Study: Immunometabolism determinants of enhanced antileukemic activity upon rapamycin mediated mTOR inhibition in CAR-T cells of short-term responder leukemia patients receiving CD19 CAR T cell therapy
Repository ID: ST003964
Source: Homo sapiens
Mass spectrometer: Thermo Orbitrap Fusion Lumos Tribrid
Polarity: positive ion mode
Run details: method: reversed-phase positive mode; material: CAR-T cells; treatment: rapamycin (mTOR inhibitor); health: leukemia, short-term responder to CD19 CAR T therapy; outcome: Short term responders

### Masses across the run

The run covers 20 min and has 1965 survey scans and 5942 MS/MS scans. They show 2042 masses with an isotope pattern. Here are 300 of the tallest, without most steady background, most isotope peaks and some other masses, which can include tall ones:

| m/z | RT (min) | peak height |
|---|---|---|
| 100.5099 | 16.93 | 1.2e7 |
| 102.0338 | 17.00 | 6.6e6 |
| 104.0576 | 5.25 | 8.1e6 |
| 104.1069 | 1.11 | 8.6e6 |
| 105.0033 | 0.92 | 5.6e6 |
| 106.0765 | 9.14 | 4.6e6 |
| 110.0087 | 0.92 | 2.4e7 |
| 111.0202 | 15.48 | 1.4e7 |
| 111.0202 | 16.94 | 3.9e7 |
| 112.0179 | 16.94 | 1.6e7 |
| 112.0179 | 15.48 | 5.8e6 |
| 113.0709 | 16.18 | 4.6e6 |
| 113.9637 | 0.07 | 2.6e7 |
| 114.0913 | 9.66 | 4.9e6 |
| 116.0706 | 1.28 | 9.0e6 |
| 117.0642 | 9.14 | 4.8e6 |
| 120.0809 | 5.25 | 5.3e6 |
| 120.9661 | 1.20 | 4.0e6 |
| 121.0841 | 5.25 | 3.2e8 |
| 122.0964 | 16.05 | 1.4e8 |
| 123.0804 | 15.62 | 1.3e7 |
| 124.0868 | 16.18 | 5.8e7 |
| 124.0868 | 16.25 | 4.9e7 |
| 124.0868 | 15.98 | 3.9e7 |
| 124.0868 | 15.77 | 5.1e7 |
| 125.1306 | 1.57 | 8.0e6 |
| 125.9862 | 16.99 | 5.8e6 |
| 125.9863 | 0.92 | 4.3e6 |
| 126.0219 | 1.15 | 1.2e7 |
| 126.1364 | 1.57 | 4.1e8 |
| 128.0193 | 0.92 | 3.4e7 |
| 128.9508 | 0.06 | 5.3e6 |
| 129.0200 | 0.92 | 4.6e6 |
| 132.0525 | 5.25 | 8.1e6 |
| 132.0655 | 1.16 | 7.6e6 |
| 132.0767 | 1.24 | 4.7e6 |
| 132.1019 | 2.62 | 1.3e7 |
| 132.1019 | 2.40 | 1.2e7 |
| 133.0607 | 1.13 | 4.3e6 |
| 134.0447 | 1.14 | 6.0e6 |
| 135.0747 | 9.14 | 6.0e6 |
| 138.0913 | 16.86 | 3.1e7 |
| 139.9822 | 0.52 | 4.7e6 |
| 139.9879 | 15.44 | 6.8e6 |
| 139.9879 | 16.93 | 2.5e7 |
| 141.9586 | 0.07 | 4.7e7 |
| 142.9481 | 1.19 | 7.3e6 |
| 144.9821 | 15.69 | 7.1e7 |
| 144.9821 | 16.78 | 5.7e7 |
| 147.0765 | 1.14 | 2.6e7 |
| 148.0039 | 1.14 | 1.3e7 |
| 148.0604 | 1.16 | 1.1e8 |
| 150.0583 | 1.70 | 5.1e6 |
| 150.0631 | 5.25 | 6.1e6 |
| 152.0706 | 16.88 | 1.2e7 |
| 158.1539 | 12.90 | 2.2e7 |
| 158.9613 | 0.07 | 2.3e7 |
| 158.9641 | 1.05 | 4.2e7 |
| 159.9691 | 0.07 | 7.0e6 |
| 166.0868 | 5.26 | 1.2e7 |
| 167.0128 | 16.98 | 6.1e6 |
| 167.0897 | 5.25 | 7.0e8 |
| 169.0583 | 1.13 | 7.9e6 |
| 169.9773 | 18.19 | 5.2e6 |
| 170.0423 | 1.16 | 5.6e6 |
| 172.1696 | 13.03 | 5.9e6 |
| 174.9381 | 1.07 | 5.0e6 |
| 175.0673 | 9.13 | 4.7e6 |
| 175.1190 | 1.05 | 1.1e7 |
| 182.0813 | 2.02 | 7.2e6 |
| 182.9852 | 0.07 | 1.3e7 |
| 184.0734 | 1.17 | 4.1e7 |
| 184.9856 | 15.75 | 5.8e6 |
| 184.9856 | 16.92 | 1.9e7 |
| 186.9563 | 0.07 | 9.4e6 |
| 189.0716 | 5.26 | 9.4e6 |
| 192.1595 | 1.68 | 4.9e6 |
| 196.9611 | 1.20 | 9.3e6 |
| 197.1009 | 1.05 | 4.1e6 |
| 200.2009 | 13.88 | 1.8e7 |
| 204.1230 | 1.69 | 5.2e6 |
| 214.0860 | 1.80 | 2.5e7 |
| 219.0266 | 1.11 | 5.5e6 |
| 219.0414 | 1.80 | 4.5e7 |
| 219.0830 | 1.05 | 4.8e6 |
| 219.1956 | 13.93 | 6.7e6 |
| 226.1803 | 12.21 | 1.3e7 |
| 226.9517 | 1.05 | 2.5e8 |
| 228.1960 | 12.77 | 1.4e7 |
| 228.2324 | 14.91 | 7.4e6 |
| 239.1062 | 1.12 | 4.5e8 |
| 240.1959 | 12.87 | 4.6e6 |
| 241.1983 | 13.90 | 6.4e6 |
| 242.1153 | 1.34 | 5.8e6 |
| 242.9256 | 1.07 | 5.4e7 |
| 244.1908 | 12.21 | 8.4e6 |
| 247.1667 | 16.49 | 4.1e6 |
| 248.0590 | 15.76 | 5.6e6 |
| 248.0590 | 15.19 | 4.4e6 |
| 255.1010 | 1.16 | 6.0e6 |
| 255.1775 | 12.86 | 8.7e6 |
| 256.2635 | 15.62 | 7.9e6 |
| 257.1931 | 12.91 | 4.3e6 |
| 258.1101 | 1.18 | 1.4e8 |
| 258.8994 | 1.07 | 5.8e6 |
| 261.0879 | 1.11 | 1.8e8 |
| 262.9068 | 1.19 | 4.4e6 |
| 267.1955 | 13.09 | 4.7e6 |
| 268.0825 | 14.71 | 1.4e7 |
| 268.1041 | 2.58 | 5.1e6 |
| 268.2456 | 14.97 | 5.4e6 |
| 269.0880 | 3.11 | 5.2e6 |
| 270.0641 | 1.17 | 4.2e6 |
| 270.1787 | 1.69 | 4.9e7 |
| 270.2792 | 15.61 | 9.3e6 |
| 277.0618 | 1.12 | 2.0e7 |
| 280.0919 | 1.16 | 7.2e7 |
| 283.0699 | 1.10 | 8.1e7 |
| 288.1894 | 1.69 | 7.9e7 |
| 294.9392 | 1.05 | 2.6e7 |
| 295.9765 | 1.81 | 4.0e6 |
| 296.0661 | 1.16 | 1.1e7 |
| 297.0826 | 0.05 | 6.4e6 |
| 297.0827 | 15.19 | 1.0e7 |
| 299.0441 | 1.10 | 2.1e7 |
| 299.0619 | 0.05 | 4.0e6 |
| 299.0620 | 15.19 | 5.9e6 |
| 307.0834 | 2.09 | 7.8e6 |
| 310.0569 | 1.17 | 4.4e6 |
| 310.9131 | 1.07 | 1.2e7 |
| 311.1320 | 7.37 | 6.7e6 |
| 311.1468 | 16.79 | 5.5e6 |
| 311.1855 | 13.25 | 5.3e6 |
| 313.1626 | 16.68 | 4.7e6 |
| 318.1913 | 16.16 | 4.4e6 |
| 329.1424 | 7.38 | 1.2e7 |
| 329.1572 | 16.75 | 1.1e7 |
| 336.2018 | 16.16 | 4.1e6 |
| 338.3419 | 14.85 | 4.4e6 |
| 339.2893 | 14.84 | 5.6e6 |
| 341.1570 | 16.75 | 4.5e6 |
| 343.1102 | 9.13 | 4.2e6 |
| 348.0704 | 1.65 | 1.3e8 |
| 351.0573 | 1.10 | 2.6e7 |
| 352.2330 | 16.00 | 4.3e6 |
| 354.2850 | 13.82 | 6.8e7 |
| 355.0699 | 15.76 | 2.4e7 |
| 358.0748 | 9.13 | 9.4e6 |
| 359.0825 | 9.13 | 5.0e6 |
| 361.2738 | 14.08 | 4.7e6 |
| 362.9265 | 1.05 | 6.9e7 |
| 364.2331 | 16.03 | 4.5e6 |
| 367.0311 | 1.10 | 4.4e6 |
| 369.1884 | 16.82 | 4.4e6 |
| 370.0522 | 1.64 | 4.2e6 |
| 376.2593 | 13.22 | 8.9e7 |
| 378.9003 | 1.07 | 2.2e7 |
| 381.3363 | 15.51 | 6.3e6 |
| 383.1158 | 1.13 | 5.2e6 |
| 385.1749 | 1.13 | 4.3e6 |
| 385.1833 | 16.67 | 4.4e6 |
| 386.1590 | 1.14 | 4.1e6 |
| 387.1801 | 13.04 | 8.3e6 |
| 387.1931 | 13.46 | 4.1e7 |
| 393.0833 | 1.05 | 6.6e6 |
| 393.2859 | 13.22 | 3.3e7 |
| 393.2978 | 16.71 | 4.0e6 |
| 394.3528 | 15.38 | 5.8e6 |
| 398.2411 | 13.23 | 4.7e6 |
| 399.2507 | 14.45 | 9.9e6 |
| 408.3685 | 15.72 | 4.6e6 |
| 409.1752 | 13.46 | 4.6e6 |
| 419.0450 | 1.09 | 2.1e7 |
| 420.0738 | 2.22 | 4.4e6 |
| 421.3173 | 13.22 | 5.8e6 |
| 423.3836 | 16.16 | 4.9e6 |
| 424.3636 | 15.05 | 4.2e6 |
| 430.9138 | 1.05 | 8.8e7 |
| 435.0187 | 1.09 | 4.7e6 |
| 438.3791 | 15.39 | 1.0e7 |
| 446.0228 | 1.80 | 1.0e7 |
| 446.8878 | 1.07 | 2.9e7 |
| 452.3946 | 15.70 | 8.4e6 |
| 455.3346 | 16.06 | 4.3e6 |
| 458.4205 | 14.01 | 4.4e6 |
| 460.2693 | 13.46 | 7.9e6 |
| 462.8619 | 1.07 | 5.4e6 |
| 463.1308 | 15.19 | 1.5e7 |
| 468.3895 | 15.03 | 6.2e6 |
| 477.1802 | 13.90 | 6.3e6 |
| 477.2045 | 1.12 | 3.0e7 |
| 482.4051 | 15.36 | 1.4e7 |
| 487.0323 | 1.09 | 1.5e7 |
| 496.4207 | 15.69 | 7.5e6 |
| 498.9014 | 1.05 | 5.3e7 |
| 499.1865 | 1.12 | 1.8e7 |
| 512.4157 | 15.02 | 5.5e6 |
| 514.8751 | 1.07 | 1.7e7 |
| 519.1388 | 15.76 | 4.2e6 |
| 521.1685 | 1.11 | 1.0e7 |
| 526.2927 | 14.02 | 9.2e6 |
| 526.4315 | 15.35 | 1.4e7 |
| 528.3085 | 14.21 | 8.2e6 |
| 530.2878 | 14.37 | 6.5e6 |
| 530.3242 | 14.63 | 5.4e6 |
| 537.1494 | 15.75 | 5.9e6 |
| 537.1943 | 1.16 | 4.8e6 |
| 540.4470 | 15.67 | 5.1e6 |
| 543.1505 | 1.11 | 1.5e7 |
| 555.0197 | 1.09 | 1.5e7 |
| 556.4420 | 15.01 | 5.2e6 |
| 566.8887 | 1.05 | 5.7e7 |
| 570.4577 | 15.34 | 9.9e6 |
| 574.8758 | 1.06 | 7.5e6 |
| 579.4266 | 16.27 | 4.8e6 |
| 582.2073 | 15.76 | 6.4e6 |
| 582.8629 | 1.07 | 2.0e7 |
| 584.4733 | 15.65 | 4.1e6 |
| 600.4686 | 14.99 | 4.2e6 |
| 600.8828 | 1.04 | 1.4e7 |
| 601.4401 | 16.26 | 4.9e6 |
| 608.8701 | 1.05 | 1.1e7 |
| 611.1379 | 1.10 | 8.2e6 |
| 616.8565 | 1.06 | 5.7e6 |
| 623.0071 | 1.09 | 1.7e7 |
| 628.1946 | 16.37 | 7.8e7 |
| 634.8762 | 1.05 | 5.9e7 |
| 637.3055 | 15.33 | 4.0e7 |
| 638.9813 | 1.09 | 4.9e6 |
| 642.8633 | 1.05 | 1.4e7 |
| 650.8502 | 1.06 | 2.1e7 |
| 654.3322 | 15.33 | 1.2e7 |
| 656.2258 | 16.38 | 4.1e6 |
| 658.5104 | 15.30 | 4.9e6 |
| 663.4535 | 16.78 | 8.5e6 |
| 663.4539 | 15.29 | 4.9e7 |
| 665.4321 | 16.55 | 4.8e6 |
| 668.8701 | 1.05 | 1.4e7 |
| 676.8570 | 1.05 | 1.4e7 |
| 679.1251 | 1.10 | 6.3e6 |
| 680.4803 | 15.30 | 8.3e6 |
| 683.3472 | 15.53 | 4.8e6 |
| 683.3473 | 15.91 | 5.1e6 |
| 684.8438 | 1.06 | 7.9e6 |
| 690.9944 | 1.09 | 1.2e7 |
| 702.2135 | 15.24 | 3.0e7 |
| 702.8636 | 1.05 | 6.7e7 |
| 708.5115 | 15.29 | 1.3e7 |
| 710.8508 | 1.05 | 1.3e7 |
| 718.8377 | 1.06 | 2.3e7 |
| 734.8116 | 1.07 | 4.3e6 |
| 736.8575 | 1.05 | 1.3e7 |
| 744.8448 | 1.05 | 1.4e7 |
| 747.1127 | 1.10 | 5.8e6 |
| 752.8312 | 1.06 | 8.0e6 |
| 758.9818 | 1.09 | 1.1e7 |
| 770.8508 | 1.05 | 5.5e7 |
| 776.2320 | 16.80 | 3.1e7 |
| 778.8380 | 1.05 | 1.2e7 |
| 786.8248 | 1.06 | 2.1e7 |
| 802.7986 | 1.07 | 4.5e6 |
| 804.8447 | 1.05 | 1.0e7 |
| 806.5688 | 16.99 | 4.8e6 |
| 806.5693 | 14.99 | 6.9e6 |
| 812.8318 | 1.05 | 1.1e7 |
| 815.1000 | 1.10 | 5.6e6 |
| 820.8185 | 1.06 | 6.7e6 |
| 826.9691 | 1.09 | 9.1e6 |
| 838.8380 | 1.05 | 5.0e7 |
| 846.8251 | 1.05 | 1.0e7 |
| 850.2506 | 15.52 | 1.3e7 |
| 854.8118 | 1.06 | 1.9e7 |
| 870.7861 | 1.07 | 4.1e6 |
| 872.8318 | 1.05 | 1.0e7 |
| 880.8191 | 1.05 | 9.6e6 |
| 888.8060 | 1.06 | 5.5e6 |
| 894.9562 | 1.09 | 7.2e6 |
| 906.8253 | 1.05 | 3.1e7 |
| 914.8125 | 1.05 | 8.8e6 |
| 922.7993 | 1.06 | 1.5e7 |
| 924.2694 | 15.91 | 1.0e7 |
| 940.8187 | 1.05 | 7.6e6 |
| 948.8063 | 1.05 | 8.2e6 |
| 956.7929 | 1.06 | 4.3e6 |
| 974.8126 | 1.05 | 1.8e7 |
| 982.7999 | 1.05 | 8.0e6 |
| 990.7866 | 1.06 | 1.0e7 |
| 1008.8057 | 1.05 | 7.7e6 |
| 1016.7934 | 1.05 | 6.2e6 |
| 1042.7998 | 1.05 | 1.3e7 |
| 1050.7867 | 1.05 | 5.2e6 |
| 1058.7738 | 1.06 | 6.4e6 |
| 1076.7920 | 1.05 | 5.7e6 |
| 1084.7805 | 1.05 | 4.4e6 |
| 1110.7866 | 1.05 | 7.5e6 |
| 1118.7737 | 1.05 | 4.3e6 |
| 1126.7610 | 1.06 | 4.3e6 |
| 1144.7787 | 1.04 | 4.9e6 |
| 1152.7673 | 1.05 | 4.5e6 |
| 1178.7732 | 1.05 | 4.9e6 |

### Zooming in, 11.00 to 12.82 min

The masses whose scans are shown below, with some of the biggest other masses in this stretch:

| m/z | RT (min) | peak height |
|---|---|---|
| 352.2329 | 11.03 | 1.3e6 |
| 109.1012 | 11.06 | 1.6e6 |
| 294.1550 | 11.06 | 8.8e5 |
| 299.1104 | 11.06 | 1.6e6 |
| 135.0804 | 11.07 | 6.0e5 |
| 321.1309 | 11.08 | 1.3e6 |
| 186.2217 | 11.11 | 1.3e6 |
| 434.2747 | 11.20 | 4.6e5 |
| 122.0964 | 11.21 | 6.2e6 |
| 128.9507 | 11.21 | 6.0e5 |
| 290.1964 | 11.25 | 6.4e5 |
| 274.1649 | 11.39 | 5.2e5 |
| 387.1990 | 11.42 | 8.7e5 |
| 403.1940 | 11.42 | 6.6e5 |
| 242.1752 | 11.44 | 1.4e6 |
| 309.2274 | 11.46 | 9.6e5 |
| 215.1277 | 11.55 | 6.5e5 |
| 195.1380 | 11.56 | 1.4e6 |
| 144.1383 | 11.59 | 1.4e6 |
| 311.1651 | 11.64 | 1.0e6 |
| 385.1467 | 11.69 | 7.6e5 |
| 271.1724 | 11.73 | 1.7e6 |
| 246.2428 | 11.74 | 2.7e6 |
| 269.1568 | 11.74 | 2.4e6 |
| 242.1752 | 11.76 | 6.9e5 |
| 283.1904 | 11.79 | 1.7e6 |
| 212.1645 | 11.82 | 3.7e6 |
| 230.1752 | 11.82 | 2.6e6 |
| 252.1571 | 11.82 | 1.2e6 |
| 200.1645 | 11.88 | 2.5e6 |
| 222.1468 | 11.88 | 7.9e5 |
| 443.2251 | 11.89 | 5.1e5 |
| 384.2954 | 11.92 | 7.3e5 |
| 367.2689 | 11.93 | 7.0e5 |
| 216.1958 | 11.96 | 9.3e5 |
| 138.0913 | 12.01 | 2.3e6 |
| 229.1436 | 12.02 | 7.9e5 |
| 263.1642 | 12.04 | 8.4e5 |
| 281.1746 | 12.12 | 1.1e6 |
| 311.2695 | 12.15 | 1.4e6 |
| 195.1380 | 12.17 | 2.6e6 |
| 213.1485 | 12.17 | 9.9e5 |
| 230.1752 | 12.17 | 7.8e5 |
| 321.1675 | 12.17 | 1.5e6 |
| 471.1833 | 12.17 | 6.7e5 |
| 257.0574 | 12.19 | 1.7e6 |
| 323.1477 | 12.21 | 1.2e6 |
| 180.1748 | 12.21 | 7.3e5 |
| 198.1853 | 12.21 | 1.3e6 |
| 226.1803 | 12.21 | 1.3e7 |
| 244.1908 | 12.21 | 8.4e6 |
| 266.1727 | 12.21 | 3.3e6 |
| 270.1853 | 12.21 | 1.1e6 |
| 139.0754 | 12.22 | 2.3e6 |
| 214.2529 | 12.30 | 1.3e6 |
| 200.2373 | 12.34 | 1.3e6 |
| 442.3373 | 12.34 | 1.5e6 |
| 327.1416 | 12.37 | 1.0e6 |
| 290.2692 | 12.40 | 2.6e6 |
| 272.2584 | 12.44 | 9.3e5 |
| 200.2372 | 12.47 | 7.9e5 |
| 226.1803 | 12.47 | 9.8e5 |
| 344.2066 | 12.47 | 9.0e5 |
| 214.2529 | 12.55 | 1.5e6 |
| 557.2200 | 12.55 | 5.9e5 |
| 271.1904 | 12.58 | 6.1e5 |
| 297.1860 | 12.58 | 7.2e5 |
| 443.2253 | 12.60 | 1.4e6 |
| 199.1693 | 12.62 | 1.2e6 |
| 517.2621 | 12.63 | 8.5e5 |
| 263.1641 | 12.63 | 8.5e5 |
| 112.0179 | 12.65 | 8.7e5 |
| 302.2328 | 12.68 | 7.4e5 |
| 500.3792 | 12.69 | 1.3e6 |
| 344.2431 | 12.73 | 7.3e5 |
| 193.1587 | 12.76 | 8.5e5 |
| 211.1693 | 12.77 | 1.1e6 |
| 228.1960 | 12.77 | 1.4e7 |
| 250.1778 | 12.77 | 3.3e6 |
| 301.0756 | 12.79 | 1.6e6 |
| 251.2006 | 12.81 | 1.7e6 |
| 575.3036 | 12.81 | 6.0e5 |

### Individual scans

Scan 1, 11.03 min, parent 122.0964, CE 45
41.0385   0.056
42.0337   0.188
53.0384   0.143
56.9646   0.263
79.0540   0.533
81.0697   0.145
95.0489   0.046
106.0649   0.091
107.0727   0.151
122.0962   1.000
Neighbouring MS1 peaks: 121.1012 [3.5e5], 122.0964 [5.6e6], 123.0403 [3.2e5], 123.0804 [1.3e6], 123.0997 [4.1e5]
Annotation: C8H12N+; most likely C8H11N as [M+H]+. No structure assigned.
Annotated peaks:
122.0962 precursor
107.0727 C7H9N+•
106.0649 C7H8N+ loss of CH4
81.0697 C6H9+ loss of C2H3N
79.0540 C6H7+ loss of C2H5N
53.0384 C4H5+ loss of C4H7N
42.0337 C2H4N+ loss of C6H8
41.0385 C3H5+ loss of C5H7N
Structure candidates for C8H11N [M+H]+, most likely first:
2,4,6-Trimethylpyridine, Cc1cc(C)nc(C)c1 (0.57)
2,3,6-trimethylpyridine, Cc1ccc(C)c(C)n1 (0.05)
not listed (0.38)

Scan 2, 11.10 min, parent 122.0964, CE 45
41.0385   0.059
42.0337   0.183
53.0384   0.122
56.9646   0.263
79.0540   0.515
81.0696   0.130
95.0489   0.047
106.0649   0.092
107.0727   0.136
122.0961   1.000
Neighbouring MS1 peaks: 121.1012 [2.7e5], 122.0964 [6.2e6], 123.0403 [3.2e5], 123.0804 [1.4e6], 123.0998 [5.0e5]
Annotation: C8H12N+; most likely C8H11N as [M+H]+. No structure assigned.
Annotated peaks:
122.0961 precursor
107.0727 C7H9N+•
106.0649 C7H8N+ loss of CH4
81.0696 C6H9+ loss of C2H3N
79.0540 C6H7+ loss of C2H5N
53.0384 C4H5+ loss of C4H7N
42.0337 C2H4N+ loss of C6H8
41.0385 C3H5+ loss of C5H7N
Structure candidates for C8H11N [M+H]+, most likely first:
2,4,6-Trimethylpyridine, Cc1cc(C)nc(C)c1 (0.57)
2,3,6-trimethylpyridine, Cc1ccc(C)c(C)n1 (0.05)
not listed (0.38)

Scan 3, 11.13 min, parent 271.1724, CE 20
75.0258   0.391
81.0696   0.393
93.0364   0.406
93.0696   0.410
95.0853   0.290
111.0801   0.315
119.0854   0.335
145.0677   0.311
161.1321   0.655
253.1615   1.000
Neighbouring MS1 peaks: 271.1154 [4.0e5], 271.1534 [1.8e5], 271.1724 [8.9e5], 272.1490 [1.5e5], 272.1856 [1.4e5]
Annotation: Level 4: C15H27O2S+.
Annotated peaks:
253.1615 C15H25OS+ loss of H2O
161.1321 C12H17+
145.0677 C7H13OS+
119.0854 C9H11+
111.0801 C7H11O+
95.0853 C7H11+
93.0696 C7H9+
93.0364 C3H9OS+
81.0696 C6H9+
75.0258 C3H7S+

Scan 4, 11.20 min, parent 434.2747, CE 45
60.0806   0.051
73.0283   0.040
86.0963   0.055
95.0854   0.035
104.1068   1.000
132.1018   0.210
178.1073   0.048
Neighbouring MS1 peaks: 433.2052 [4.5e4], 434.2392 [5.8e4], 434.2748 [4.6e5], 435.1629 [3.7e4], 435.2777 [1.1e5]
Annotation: The ion is best explained as C21H40NO8+.
Annotated peaks:
178.1073 C7H16NO4+

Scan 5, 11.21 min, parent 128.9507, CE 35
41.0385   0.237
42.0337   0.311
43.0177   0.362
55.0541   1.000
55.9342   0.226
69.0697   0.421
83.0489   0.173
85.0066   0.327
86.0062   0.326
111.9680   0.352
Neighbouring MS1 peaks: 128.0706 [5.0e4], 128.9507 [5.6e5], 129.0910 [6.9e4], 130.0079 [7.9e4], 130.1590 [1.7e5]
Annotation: No confident match or formula.

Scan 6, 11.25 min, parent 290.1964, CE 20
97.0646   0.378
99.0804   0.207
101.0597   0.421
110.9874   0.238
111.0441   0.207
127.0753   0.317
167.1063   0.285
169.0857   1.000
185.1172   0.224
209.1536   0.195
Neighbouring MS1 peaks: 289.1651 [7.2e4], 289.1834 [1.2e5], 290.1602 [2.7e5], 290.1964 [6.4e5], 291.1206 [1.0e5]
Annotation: C14H28NO5+; most likely C14H24O5 as [M+NH4]+. No structure assigned. This scan alone may not settle the call.
Annotated peaks:
209.1536 C13H21O2+
185.1172 C10H17O3+
127.0753 C7H11O2+
111.0441 C6H7O2+
101.0597 C5H9O2+
99.0804 C6H11O+
97.0646 C6H9O+

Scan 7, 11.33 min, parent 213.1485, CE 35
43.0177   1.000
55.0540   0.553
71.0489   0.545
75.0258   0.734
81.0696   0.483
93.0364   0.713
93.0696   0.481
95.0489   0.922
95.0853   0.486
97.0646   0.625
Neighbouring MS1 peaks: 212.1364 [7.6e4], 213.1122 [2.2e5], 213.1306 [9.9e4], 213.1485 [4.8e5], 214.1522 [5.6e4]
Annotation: C12H21O3+; most likely C12H20O3 as [M+H]+. No structure assigned.
Annotated peaks:
97.0646 C6H9O+
95.0853 C7H11+
95.0489 C6H7O+
93.0696 C7H9+
81.0696 C6H9+
71.0489 C4H7O+
55.0540 C4H7+
43.0177 C2H3O+

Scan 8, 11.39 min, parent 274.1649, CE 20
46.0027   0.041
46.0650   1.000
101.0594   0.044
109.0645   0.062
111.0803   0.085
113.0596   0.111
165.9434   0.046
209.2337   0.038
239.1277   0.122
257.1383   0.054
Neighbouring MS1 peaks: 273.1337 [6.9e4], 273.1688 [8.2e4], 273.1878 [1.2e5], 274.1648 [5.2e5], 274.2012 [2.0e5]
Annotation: Composition C13H24NO5+; not identified further.
Annotated peaks:
257.1383 C13H21O5+ loss of NH3
239.1277 C13H19O4+ loss of H2O + NH3
113.0596 C6H9O2+
111.0803 C7H11O+
109.0645 C7H9O+
101.0594 C5H9O2+

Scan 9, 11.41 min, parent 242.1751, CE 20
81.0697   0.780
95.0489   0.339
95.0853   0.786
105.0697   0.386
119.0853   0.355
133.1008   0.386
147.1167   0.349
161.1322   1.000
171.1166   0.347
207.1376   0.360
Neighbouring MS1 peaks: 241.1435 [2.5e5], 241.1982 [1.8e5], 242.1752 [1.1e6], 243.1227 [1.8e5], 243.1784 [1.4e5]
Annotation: Composition C13H24NO3+; not identified further.
Annotated peaks:
207.1376 C13H19O2+ loss of H2O + NH3
171.1166 C13H15+
161.1322 C12H17+
147.1167 C11H15+
133.1008 C10H13+
119.0853 C9H11+
105.0697 C8H9+
95.0853 C7H11+
95.0489 C6H7O+
81.0697 C6H9+

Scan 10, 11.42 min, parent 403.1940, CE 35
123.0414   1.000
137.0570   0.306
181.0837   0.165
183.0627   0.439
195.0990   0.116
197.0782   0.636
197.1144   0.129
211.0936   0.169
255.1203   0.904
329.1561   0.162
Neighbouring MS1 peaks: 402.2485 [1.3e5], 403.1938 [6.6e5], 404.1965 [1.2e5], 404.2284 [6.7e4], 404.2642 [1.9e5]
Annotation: C17H32NaO9+; most likely C17H32O9 as [M+Na]+. No structure assigned. This scan alone may not settle the call.
Annotated peaks:
329.1561 C14H26NaO7+ loss of C3H6O2
255.1203 C11H20NaO5+
211.0936 C9H16NaO4+
197.1144 C9H18NaO3+
197.0782 C8H14NaO4+
195.0990 C9H16NaO3+
183.0627 C7H12NaO4+
181.0837 C8H14NaO3+
137.0570 C6H10NaO2+
123.0414 C5H8NaO2+

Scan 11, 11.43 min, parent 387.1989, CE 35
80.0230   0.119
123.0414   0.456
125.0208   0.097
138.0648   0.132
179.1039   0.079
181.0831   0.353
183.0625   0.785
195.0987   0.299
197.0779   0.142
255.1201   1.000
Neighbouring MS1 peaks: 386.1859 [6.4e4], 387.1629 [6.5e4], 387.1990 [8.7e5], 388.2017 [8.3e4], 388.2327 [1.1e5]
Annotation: C17H32NaO8+; most likely C17H32O8 as [M+Na]+. No structure assigned.
Annotated peaks:
255.1201 C11H20NaO5+
197.0779 C8H14NaO4+
195.0987 C9H16NaO3+
183.0625 C7H12NaO4+
181.0831 C8H14NaO3+
179.1039 C9H16NaO2+
125.0208 C4H6NaO3+
123.0414 C5H8NaO2+

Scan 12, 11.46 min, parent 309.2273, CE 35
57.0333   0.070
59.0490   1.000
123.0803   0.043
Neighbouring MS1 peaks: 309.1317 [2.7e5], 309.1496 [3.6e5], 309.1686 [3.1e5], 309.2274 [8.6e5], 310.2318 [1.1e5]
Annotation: C15H33O6+; most likely C15H32O6 as [M+H]+. No structure assigned. Likely class: Organooxygen compounds.
Annotated peaks:
123.0803 C8H11O+
59.0490 C3H7O+
57.0333 C3H5O+

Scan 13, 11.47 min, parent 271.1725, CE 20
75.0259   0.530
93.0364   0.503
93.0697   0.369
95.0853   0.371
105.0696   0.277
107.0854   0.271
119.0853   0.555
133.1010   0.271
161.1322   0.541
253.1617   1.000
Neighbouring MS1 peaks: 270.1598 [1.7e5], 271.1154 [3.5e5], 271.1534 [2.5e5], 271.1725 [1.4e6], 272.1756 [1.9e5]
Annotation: Formula only (level 4): ion C15H27O2S+; adduct uncertain.
Annotated peaks:
253.1617 C15H25OS+ loss of H2O
161.1322 C12H17+
133.1010 C10H13+
119.0853 C9H11+
107.0854 C8H11+
105.0696 C8H9+
95.0853 C7H11+
93.0697 C7H9+
93.0364 C3H9OS+
75.0259 C3H7S+

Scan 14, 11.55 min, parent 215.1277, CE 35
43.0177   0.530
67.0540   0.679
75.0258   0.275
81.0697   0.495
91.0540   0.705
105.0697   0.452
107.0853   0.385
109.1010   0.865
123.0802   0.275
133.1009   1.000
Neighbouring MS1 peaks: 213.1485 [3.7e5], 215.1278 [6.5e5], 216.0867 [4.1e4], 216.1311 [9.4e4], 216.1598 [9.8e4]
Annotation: C11H19O4+; most likely C11H18O4 as [M+H]+. No structure assigned.
Annotated peaks:
133.1009 C10H13+
123.0802 C8H11O+ loss of C3H8O3
109.1010 C8H13+
107.0853 C8H11+
105.0697 C8H9+
91.0540 C7H7+
81.0697 C6H9+
67.0540 C5H7+
43.0177 C2H3O+

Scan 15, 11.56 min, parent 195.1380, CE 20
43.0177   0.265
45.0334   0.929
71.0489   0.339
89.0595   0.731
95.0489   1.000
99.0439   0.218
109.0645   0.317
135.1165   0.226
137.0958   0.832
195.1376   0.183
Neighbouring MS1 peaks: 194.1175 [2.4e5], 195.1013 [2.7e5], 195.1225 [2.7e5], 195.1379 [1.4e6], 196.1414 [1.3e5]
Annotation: C12H19O2+; most likely C12H18O2 as [M+H]+. No structure assigned.
Annotated peaks:
195.1376 precursor
137.0958 C9H13O+ loss of C3H6O
135.1165 C10H15+ loss of C2H4O2
109.0645 C7H9O+ loss of C5H10O
99.0439 C5H7O2+ loss of C7H12
95.0489 C6H7O+
71.0489 C4H7O+
45.0334 C2H5O+
43.0177 C2H3O+

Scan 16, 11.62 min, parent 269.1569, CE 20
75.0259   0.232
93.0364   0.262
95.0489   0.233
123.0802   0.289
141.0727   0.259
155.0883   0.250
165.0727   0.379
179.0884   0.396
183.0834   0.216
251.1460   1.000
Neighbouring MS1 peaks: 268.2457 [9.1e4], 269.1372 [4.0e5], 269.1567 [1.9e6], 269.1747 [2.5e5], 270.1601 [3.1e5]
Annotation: Precursor ion composition C15H25O2S+; no structure assigned.
Annotated peaks:
251.1460 C15H23OS+ loss of H2O
183.0834 C10H15OS+ loss of C5H10O
179.0884 C11H15S+ loss of C4H10O2
165.0727 C10H13S+
155.0883 C9H15S+
141.0727 C8H13S+
123.0802 C8H11O+
95.0489 C6H7O+
93.0364 C3H9OS+
75.0259 C3H7S+

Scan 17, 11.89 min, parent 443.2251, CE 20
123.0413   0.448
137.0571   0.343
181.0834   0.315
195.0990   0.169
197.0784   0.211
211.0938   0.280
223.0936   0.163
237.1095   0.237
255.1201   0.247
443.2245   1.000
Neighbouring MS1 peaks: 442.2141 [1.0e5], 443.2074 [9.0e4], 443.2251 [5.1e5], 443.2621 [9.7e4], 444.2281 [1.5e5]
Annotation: Best ion formula, uncertain: C20H36NaO9+.
Annotated peaks:
443.2245 precursor
255.1201 C11H20NaO5+
237.1095 C11H18NaO4+
223.0936 C10H16NaO4+
211.0938 C9H16NaO4+
197.0784 C8H14NaO4+
195.0990 C9H16NaO3+
181.0834 C8H14NaO3+
137.0571 C6H10NaO2+
123.0413 C5H8NaO2+

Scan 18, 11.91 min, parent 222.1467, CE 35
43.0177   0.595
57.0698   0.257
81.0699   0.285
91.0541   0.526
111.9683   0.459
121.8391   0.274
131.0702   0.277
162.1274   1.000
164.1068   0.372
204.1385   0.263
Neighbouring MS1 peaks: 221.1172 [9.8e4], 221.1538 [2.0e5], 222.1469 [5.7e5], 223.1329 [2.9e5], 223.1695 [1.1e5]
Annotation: Fragments with one fitting formula: 164.1068 C10H14NO+, 162.1274 C11H16N+, 131.0702 C6H11O3+, 81.0699 C6H9+, 57.0698 C4H9+, 43.0177 C2H3O+. Tentative formulas, best first: C11H21NNaO2+, score 0.21.

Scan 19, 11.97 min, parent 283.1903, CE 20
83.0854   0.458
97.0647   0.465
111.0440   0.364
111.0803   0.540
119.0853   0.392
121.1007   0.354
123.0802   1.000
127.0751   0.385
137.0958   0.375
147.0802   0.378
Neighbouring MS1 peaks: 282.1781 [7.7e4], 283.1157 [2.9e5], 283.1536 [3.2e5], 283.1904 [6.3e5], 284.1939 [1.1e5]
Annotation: C16H27O4+; most likely C16H26O4 as [M+H]+. No structure assigned.
Annotated peaks:
147.0802 C10H11O+
137.0958 C9H13O+
127.0751 C7H11O2+
123.0802 C8H11O+
121.1007 C9H13+
119.0853 C9H11+
111.0803 C7H11O+
111.0440 C6H7O2+
97.0647 C6H9O+
83.0854 C6H11+

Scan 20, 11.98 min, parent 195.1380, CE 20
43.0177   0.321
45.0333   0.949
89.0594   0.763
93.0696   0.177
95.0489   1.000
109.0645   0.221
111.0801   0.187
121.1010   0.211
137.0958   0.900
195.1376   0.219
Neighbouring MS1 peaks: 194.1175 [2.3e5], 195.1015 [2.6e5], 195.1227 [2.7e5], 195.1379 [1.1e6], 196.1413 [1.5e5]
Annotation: This mass peaks at the same time as that of scan 7, and the two masses fit one molecule, C12H20O3, as [M+H]+ there and [M+H-H2O]+ here. So this ion is probably C12H19O2+.
Annotated peaks:
195.1376 precursor
137.0958 C9H13O+ loss of C3H6O
121.1010 C9H13+ loss of C3H6O2
111.0801 C7H11O+ loss of C5H8O
109.0645 C7H9O+ loss of C5H10O
95.0489 C6H7O+
93.0696 C7H9+
45.0333 C2H5O+
43.0177 C2H3O+

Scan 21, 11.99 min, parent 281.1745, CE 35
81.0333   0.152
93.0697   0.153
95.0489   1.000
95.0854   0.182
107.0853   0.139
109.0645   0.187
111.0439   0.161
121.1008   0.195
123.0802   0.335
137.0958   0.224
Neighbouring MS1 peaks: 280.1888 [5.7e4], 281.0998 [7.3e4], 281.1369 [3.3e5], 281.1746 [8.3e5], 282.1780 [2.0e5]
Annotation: Composition C16H25O4+; not identified further.
Annotated peaks:
137.0958 C9H13O+
123.0802 C8H11O+
121.1008 C9H13+
111.0439 C6H7O2+
109.0645 C7H9O+
107.0853 C8H11+
95.0854 C7H11+
95.0489 C6H7O+
93.0697 C7H9+
81.0333 C5H5O+

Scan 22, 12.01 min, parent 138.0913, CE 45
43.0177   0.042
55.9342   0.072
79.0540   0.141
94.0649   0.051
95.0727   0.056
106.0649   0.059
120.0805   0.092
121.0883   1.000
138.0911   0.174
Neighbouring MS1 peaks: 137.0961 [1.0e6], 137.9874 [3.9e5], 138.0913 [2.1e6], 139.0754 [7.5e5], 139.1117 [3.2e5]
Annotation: Composition C8H12NO+; not identified further.
Annotated peaks:
138.0911 precursor
121.0883 C8H11N+•
120.0805 C8H10N+ loss of H2O
106.0649 C7H8N+ loss of CH4O
94.0649 C6H8N+ loss of C2H4O
79.0540 C6H7+ loss of C2H5NO
43.0177 C2H3O+ loss of C6H9N
Structure candidates, most likely first:
2,4,6-Trimethylpyridine 1-oxide, Cc1cc(C)[n+]([O-])c(C)c1 as [M+H]+ (0.17)
1-hydroxy-2,3,6-trimethylpyridin-1-ium, Cc1ccc(C)[n+](O)c1C as [M]+ (0.06)
not listed (0.77)

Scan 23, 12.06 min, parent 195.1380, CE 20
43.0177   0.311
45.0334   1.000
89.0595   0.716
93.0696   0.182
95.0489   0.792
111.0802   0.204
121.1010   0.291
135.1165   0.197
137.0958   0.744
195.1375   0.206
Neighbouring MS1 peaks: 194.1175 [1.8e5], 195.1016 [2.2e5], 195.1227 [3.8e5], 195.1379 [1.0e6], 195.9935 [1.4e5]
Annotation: This mass peaks at the same time as that of scan 7, and the two masses fit one molecule, C12H20O3, as [M+H]+ there and [M+H-H2O]+ here. The ion is then C12H19O2+.
Annotated peaks:
195.1375 precursor
137.0958 C9H13O+ loss of C3H6O
135.1165 C10H15+ loss of C2H4O2
121.1010 C9H13+ loss of C3H6O2
111.0802 C7H11O+ loss of C5H8O
95.0489 C6H7O+
93.0696 C7H9+
45.0334 C2H5O+
43.0177 C2H3O+

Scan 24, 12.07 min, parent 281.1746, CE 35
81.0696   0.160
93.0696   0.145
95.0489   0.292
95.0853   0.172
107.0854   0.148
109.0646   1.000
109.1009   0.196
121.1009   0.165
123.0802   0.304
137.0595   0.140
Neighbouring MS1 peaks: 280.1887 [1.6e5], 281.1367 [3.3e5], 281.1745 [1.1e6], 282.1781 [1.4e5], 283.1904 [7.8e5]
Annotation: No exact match. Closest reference: methyl (2E,4E,8E)-7,13-dihydroxy-4,8,12-trimethyltetradeca-2,4,8-trienoate, COC(=O)C=CC(C)=CCC(O)C(C)=CCCC(C)C(C)O ([M+H]+ 311.2217), shifted by -30.0470 (-C2H6). 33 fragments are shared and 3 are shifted. That gives C16H24O4 ([M+H]+). The formula is firmer than the structure.
Annotated peaks:
137.0595 C8H9O2+
123.0802 C8H11O+
121.1009 C9H13+
109.1009 C8H13+
109.0646 C7H9O+
107.0854 C8H11+
95.0853 C7H11+
95.0489 C6H7O+
93.0696 C7H9+
81.0696 C6H9+

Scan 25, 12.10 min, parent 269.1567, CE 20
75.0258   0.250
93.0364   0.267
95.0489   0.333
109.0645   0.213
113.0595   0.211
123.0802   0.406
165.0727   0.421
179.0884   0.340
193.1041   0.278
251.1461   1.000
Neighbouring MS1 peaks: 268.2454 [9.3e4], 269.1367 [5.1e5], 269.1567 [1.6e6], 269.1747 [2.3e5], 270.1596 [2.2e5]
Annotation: Precursor ion composition C15H25O2S+; no structure assigned.
Annotated peaks:
251.1461 C15H23OS+ loss of H2O
193.1041 C12H17S+ loss of C3H8O2
179.0884 C11H15S+ loss of C4H10O2
165.0727 C10H13S+
123.0802 C8H11O+
113.0595 C6H9O2+
109.0645 C7H9O+
95.0489 C6H7O+
93.0364 C3H9OS+
75.0258 C3H7S+

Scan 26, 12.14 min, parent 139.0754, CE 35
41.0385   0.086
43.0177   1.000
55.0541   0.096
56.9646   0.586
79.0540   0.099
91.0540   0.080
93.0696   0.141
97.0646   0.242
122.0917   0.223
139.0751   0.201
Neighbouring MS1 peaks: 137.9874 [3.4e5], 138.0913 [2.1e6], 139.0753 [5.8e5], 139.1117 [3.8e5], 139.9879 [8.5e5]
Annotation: C8H11O2+; most likely C8H10O2 as [M+H]+. No structure assigned.
Annotated peaks:
139.0751 precursor
97.0646 C6H9O+ loss of C2H2O
93.0696 C7H9+ loss of CH2O2
91.0540 C7H7+ loss of CH4O2
79.0540 C6H7+ loss of C2H4O2
55.0541 C4H7+ loss of C4H4O2
43.0177 C2H3O+ loss of C6H8O
41.0385 C3H5+ loss of C5H6O2
Structure candidates for C8H10O2 [M+H]+, most likely first:
3-Acetyl-2,5-dimethylfuran, CC(=O)c1cc(C)oc1C (0.36)
2-Acetyl-3,5-dimethylfuran, CC(=O)c1oc(C)cc1C (0.04)
1-(4-methylfuran-2-yl)propan-2-one, CC(=O)Cc1cc(C)co1 (0.03)
not listed (0.57)

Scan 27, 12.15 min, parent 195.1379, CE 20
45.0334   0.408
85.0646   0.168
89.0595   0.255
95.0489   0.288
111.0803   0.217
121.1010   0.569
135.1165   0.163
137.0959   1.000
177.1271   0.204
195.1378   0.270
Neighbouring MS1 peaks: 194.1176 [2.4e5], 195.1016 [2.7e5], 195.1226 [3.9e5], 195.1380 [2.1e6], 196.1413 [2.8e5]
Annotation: This mass peaks at the same time as that of scan 7, and the two masses fit one molecule, C12H20O3, as [M+H]+ there and [M+H-H2O]+ here. The ion is then C12H19O2+.
Annotated peaks:
195.1378 precursor
177.1271 C12H17O+ loss of H2O
137.0959 C9H13O+ loss of C3H6O
135.1165 C10H15+ loss of C2H4O2
121.1010 C9H13+ loss of C3H6O2
111.0803 C7H11O+ loss of C5H8O
95.0489 C6H7O+
85.0646 C5H9O+
45.0334 C2H5O+

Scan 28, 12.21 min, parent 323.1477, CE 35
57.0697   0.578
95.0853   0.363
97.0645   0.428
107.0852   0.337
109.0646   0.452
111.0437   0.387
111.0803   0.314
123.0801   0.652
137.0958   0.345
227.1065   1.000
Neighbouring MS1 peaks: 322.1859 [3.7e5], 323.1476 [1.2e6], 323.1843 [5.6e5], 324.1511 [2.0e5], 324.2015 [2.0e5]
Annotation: Fragments with one fitting formula: 137.0958 C9H13O+, 123.0801 C8H11O+, 111.0803 C7H11O+, 111.0437 C6H7O2+, 109.0646 C7H9O+, 107.0852 C8H11+, 97.0645 C6H9O+, 95.0853 C7H11+, 57.0697 C4H9+.

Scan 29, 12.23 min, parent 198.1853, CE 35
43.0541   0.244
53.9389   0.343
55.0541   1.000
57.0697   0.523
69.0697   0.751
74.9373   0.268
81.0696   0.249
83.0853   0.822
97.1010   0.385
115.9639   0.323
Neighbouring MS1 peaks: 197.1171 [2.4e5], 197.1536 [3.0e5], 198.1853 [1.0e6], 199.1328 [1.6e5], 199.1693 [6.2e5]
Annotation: [M+H]+ of C12H23NO, probably Azacyclotridecan-2-one, O=C1CCCCCCCCCCCN1.
Annotated peaks:
97.1010 C7H13+
83.0853 C6H11+
81.0696 C6H9+
69.0697 C5H9+
57.0697 C4H9+
55.0541 C4H7+
43.0541 C3H7+
Structure candidates for C12H23NO [M+H]+, most likely first:
Azacyclotridecan-2-one, O=C1CCCCCCCCCCCN1 (0.74)
not listed (0.26)

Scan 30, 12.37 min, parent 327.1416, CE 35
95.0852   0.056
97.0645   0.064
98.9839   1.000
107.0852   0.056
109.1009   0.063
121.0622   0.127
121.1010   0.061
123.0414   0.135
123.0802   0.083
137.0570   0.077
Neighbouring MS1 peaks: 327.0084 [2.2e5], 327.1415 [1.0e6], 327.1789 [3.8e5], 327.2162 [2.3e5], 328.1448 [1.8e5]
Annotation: C14H24NaO7+; most likely C14H24O7 as [M+Na]+. No structure assigned. This scan alone may not settle the call.
Annotated peaks:
137.0570 C6H10NaO2+
123.0802 C8H11O+
123.0414 C5H8NaO2+
121.1010 C9H13+
121.0622 C6H10NaO+
109.1009 C8H13+
107.0852 C8H11+
97.0645 C6H9O+
95.0852 C7H11+

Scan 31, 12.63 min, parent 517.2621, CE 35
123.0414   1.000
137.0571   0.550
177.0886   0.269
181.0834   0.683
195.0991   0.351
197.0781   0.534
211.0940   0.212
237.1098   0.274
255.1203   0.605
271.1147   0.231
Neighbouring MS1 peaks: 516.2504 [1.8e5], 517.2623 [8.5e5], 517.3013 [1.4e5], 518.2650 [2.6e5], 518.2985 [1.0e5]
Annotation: Not annotated.

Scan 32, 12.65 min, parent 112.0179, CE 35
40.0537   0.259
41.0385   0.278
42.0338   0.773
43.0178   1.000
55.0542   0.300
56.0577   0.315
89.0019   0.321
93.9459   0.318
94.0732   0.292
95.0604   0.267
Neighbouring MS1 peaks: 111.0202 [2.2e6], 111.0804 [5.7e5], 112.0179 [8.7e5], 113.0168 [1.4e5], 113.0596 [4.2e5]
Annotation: Unknown.

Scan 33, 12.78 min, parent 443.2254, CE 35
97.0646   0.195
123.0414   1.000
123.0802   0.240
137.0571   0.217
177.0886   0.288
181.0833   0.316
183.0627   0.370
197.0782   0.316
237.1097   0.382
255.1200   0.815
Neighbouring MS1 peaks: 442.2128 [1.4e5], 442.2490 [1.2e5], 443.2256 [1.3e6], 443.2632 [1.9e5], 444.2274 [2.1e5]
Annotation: C20H36NaO9+; most likely C20H36O9 as [M+Na]+. No structure assigned.
Annotated peaks:
255.1200 C11H20NaO5+
237.1097 C11H18NaO4+
197.0782 C8H14NaO4+
183.0627 C7H12NaO4+
181.0833 C8H14NaO3+
177.0886 C9H14NaO2+
137.0571 C6H10NaO2+
123.0802 C8H11O+
123.0414 C5H8NaO2+
97.0646 C6H9O+

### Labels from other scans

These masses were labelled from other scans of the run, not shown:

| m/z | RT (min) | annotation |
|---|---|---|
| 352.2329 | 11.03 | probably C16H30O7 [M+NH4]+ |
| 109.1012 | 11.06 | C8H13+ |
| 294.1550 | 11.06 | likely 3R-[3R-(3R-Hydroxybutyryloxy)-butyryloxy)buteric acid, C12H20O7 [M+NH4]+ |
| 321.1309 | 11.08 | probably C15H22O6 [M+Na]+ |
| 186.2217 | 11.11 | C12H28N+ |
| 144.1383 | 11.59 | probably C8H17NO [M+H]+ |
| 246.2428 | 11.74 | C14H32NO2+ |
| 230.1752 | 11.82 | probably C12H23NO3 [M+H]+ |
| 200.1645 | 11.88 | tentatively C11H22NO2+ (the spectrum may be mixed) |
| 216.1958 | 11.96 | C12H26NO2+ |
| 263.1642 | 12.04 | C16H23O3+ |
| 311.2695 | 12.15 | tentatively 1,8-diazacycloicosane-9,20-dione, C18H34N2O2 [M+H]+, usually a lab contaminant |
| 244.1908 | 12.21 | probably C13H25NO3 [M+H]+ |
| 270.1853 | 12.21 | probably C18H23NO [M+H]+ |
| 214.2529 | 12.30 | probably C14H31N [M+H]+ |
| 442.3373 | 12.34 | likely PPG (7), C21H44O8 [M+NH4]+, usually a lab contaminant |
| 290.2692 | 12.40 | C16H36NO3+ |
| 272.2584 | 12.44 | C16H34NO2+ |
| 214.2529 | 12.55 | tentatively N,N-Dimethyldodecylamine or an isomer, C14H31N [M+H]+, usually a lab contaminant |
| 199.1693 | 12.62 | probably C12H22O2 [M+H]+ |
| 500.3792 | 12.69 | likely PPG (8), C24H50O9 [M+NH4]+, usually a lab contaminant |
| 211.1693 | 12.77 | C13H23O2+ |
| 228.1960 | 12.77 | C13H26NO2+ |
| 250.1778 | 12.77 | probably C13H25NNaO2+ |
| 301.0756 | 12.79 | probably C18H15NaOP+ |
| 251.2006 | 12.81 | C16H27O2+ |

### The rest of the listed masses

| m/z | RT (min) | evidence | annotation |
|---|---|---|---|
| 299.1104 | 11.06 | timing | probably [M+Na]+ of the molecule that gives 294.1550 (C12H20O7) |
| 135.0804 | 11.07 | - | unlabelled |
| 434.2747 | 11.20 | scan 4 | C21H40NO8+ |
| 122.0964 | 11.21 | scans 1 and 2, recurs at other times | probably C8H11N [M+H]+ (perhaps background, or a peak's tail) |
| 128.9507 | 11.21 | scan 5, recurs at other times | unlabelled (perhaps background, or a peak's tail) |
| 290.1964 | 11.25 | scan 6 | probably C14H24O5 [M+NH4]+ |
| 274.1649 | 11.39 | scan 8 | C13H24NO5+ |
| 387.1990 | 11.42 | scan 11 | probably C17H32O8 [M+Na]+ |
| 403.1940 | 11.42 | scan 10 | probably C17H32O9 [M+Na]+ |
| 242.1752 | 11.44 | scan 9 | C13H24NO3+ |
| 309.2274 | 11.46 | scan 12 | probably C15H32O6 [M+H]+ |
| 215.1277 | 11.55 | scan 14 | probably C11H18O4 [M+H]+ |
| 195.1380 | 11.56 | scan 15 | probably C12H18O2 [M+H]+ |
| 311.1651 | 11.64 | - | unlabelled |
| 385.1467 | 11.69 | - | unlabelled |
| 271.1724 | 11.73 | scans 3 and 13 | C15H27O2S+ |
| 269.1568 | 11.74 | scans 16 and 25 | C15H25O2S+ |
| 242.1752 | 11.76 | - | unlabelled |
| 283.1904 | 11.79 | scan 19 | probably C16H26O4 [M+H]+ |
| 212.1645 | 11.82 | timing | probably [M+H-H2O]+ of the molecule that gives 230.1752 (C12H23NO3) |
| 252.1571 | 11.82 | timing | probably [M+Na]+ of the molecule that gives 230.1752 (C12H23NO3) |
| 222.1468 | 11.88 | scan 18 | unlabelled |
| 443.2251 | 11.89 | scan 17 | tentatively C20H36NaO9+ |
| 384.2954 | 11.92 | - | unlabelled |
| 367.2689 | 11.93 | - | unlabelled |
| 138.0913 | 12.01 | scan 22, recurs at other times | C8H12NO+ (perhaps background, or a peak's tail) |
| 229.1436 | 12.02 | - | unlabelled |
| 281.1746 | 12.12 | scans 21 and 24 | probably C16H24O4 [M+H]+ |
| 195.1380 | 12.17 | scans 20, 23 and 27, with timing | probably [M+H-H2O]+ of the molecule that gives 213.1485 (C12H20O3) |
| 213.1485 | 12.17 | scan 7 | probably C12H20O3 [M+H]+ |
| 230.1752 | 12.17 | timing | probably [M+NH4]+ of the molecule that gives 213.1485 (C12H20O3) |
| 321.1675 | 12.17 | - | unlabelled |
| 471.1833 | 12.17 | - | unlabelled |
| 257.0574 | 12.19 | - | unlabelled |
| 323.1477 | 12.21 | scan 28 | unlabelled |
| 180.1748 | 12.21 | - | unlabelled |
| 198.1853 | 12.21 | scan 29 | likely Azacyclotridecan-2-one, C12H23NO [M+H]+, usually a lab contaminant |
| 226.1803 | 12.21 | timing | probably [M+H-H2O]+ of the molecule that gives 244.1908 (C13H25NO3) |
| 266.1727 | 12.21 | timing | probably [M+Na]+ of the molecule that gives 244.1908 (C13H25NO3) |
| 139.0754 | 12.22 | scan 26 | probably C8H10O2 [M+H]+ |
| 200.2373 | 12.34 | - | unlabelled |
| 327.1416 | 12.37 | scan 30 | probably C14H24O7 [M+Na]+ |
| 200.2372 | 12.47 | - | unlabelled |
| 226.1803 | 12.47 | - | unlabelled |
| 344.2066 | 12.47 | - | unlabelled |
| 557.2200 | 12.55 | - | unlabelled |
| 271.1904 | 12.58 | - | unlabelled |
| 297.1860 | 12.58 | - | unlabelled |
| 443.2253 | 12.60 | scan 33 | probably C20H36O9 [M+Na]+ |
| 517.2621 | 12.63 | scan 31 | unlabelled |
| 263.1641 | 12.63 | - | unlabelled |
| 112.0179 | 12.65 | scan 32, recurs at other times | unlabelled (perhaps background, or a peak's tail) |
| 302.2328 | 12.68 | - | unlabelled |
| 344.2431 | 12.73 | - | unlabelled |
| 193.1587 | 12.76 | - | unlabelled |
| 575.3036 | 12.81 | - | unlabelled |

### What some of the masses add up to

- At 11.06 min, 2 masses probably come from one molecule, likely 3R-[3R-(3R-Hydroxybutyryloxy)-butyryloxy)buteric acid (C12H20O7): 294.1550 [M+NH4]+ and 299.1104 [M+Na]+.
- At 11.82 min, 3 masses probably come from one molecule, C12H23NO3: 230.1752 [M+H]+, 252.1571 [M+Na]+ and 212.1645 [M+H-H2O]+.
- At 12.17 min, 3 masses probably come from one molecule, C12H20O3: 213.1485 [M+H]+, 230.1752 [M+NH4]+ and 195.1380 [M+H-H2O]+.
- At 12.21 min, 3 masses probably come from one molecule, C13H25NO3: 244.1908 [M+H]+, 266.1727 [M+Na]+ and 226.1803 [M+H-H2O]+.